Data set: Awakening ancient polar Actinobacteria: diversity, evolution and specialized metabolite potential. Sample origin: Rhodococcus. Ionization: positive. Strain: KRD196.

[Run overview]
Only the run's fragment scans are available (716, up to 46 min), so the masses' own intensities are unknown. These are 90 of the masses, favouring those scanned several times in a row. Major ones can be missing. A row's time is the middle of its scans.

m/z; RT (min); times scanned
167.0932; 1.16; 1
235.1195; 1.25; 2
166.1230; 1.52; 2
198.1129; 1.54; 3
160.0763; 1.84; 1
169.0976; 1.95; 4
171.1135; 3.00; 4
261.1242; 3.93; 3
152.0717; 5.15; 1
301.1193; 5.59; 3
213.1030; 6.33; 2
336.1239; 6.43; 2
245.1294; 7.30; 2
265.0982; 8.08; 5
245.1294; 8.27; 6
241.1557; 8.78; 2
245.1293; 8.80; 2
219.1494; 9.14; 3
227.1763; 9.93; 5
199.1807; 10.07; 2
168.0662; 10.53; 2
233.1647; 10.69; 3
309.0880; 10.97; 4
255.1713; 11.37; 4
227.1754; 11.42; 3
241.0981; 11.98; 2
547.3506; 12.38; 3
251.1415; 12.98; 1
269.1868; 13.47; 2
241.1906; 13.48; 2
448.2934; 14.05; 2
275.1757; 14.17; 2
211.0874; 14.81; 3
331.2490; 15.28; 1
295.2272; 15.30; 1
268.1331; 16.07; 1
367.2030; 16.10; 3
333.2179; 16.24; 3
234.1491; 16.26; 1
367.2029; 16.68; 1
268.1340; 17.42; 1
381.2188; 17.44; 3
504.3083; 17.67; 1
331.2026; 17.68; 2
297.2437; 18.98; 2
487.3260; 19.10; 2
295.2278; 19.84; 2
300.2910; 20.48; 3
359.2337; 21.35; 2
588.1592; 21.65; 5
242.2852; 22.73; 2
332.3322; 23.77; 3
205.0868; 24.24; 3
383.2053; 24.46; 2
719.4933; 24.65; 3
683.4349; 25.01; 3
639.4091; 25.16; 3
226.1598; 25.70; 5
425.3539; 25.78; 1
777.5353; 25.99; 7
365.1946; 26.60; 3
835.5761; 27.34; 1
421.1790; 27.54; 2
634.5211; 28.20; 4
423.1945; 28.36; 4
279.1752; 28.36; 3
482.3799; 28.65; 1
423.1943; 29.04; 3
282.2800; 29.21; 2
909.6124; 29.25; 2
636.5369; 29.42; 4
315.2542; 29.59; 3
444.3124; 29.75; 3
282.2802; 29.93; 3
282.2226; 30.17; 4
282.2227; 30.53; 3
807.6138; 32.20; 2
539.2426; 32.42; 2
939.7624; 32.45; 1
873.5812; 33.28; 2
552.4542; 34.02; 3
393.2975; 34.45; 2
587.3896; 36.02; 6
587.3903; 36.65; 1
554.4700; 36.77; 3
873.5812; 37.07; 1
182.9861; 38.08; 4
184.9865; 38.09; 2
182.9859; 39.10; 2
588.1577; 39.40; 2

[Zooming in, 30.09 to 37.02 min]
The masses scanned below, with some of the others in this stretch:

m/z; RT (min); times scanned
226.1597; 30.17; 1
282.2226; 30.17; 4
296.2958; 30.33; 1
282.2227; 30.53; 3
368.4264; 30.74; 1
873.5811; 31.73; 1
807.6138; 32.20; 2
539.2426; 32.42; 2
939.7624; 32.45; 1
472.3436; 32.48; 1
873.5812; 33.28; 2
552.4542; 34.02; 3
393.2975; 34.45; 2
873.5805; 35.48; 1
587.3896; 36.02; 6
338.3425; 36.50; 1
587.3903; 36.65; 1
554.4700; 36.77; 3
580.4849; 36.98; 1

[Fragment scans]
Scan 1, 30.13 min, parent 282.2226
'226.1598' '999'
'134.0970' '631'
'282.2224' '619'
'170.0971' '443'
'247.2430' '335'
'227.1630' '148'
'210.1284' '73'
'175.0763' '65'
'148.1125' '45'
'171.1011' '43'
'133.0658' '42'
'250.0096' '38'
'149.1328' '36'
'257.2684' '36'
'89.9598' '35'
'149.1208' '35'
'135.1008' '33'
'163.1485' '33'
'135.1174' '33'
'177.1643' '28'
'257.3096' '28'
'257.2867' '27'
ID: Ion C20H28N+, likely [M+H]+ of C20H27N; structure open. Likely class: Benzene and substituted derivatives.
Chance of each structure for C20H27N [M+H]+: DBDPA, CC(C)(C)c1ccc(Nc2ccc(C(C)(C)C)cc2)cc1, p=0.29 | other, p=0.71

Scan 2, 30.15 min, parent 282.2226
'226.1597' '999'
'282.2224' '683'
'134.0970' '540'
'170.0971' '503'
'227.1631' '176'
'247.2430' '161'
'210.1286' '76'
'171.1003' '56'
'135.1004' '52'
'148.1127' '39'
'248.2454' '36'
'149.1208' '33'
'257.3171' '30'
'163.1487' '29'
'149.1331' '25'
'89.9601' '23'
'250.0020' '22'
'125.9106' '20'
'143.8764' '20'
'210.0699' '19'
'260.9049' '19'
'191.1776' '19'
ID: Ion C20H28N+, likely [M+H]+ of C20H27N; structure open. Likely class: Benzene and substituted derivatives.
Chance of each structure for C20H27N [M+H]+: DBDPA, CC(C)(C)c1ccc(Nc2ccc(C(C)(C)C)cc2)cc1, p=0.29 | other, p=0.71

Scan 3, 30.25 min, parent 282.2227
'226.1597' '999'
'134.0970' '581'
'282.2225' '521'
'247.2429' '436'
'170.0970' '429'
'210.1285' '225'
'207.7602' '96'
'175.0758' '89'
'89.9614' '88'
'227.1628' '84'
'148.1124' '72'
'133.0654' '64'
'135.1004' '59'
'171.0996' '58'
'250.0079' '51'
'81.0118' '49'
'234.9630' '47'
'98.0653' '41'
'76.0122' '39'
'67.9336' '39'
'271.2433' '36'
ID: Neutral losses: C4H8 to 226.1597. Ion C20H28N+, likely [M+H]+ of C20H27N; structure open. Likely class: Benzene and substituted derivatives. This scan alone may not settle the call.
Chance of each structure for C20H27N [M+H]+: N-phenyl-4-(2,4,4-trimethylpentan-2-yl)aniline, CC(C)(C)CC(C)(C)c1ccc(Nc2ccccc2)cc1, p=0.29 | DBDPA, CC(C)(C)c1ccc(Nc2ccc(C(C)(C)C)cc2)cc1, p=0.03 | other, p=0.68

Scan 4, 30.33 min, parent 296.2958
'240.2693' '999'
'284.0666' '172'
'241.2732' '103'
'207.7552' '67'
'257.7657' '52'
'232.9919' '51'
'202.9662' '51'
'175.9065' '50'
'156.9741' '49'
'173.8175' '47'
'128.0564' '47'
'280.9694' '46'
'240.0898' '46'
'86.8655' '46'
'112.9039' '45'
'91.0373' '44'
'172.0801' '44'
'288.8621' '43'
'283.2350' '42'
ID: Ion formula probably C19H38NO+.

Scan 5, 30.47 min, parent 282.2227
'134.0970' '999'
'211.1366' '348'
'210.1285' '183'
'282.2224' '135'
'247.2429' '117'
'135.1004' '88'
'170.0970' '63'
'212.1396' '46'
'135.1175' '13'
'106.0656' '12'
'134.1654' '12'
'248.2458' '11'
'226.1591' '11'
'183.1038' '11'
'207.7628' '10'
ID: Ion C20H28N+, likely [M+H]+ of C20H27N; structure open.
Chance of each structure for C20H27N [M+H]+: N-phenyl-4-(2,4,4-trimethylpentan-2-yl)aniline, CC(C)(C)CC(C)(C)c1ccc(Nc2ccccc2)cc1, p=0.32 | DBDPA, CC(C)(C)c1ccc(Nc2ccc(C(C)(C)C)cc2)cc1, p=0.04 | other, p=0.64

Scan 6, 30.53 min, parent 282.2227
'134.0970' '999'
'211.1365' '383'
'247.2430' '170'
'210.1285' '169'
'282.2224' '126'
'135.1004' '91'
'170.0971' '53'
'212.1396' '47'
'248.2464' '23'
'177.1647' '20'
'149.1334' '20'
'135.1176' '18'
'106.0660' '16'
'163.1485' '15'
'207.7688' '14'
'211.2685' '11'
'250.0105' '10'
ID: Fragments: 210.1285 C15H16N+, 170.0971 C12H12N+, 134.0970 C9H12N+. Ion C20H28N+, likely [M+H]+ of C20H27N; structure open.
Chance of each structure for C20H27N [M+H]+: N-phenyl-4-(2,4,4-trimethylpentan-2-yl)aniline, CC(C)(C)CC(C)(C)c1ccc(Nc2ccccc2)cc1, p=0.32 | DBDPA, CC(C)(C)c1ccc(Nc2ccc(C(C)(C)C)cc2)cc1, p=0.04 | other, p=0.64

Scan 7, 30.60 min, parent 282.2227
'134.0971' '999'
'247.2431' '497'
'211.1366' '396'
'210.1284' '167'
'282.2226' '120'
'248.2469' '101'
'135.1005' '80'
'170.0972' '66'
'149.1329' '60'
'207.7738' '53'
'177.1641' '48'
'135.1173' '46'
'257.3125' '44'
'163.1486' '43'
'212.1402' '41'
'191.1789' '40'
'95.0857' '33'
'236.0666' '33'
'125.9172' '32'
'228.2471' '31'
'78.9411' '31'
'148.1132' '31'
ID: Ion C20H28N+, likely [M+H]+ of C20H27N; structure open. Likely class: Benzene and substituted derivatives.
Chance of each structure for C20H27N [M+H]+: N-phenyl-4-(2,4,4-trimethylpentan-2-yl)aniline, CC(C)(C)CC(C)(C)c1ccc(Nc2ccccc2)cc1, p=0.32 | DBDPA, CC(C)(C)c1ccc(Nc2ccc(C(C)(C)C)cc2)cc1, p=0.04 | other, p=0.64

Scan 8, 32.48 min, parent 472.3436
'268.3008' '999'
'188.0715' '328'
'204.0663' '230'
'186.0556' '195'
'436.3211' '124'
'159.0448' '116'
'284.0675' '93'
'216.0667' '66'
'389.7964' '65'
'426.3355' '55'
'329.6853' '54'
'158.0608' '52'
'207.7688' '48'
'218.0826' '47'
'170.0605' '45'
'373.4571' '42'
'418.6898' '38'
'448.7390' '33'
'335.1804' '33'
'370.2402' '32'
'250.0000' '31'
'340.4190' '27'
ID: Peaks explained: 268.3008 C18H38N+, 204.0663 C11H10NO3+, 188.0715 C11H10NO2+. Ion formula probably C29H46NO4+.

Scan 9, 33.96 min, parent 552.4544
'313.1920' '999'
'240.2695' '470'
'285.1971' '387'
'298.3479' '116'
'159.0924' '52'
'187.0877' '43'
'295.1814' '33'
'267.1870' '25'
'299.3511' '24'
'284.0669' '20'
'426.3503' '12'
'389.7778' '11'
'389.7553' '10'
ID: Tentative formulas, best first: C35H58N3O2+ 0.40. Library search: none.

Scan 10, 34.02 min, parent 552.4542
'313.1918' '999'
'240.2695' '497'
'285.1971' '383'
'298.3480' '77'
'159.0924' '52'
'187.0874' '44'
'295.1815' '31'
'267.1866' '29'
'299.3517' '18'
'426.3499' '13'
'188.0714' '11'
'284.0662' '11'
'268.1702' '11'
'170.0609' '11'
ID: Tentative formulas, best first: C35H58N3O2+ 0.40. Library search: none.

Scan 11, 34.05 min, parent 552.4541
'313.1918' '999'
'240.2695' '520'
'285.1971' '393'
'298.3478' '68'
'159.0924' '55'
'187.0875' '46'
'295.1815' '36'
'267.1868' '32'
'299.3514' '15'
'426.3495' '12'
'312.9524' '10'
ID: Tentative formulas, best first: C35H58N3O2+ 0.42. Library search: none.

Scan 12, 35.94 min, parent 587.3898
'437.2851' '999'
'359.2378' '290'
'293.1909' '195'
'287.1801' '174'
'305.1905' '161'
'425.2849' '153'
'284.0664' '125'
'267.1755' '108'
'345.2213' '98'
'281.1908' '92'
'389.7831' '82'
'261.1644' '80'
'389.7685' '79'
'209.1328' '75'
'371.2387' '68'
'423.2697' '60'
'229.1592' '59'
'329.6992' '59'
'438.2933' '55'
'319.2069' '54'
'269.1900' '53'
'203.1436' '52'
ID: Tentative formulas, best first: C42H51O2+ 0.61. Top candidate: [M+H]+ of C42H50O2. Assuming C42H51O2+: fragment formulas: 437.2851 C32H37O+, 425.2849 C31H37O+, 359.2378 C26H31O+, 305.1905 C22H25O+, 293.1909 C21H25O+, 287.1801 C22H23+. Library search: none.

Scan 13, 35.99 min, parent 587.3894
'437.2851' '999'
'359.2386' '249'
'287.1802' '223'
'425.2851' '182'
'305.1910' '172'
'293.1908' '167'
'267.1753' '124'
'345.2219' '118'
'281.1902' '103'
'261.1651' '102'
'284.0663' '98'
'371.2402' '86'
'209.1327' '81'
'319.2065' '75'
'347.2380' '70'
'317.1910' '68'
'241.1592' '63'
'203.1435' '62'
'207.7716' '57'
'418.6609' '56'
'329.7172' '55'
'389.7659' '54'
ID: Tentative formulas, best first: C42H51O2+ 0.33. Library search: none.

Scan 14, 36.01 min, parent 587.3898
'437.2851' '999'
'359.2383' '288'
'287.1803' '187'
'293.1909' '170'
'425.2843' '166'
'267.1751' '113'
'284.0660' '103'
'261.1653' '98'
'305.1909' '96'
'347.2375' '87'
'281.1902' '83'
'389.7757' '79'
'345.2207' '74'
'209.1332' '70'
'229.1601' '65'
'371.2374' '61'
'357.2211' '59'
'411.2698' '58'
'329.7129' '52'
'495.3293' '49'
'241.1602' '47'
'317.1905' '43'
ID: Tentative formulas, best first: C42H51O2+ 0.69. Top candidate: [M+H]+ of C42H50O2. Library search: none.

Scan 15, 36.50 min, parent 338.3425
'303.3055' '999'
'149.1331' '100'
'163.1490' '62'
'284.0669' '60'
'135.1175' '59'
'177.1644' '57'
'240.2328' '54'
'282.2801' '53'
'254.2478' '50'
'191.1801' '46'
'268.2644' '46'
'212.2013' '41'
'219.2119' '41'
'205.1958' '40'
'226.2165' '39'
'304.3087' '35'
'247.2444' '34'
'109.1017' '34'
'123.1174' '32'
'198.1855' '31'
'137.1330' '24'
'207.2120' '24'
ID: Ion formula C22H44NO+; adduct and structure open.

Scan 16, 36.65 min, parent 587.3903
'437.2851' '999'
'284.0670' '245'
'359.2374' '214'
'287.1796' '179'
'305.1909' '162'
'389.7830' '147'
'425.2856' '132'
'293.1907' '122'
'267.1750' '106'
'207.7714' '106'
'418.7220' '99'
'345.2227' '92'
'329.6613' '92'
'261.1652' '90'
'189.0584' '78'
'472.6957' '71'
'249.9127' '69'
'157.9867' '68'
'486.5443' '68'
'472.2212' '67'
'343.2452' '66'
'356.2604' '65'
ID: Tentative formulas, best first: C42H51O2+ 0.54. Top candidate: [M+H]+ of C42H50O2. Assuming C42H51O2+: fragments: 437.2851 C32H37O+, 359.2374 C26H31O+, 305.1909 C22H25O+, 287.1796 C22H23+. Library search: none.

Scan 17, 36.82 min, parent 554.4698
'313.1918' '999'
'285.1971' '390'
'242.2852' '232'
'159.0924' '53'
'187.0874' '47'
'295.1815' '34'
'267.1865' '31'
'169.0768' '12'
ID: Tentative formulas, best first: C35H60N3O2+ 0.46. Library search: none.

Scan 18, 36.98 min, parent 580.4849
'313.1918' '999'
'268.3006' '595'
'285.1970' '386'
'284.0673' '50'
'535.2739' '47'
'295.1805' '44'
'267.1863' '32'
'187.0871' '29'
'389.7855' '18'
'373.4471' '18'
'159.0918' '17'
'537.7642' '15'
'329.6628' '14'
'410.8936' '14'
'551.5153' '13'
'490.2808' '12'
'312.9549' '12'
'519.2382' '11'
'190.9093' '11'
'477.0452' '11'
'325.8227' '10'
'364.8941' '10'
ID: Tentative formulas, best first: C37H62N3O2+ 0.34. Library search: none.

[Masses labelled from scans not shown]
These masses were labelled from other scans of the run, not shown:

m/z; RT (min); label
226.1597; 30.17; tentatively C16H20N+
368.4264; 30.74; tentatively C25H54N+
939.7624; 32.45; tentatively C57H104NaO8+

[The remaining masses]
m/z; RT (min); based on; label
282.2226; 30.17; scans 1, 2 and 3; probably C20H27N [M+H]+
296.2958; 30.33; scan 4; tentatively C19H38NO+
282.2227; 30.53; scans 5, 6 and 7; probably C20H27N [M+H]+
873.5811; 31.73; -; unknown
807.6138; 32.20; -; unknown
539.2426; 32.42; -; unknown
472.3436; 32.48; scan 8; tentatively C29H46NO4+
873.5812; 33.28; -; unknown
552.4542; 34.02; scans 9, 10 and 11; unknown
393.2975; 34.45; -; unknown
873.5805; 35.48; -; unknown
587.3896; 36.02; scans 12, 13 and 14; unknown
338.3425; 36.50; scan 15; C22H44NO+
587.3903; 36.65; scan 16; unknown
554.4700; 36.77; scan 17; unknown
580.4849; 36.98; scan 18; unknown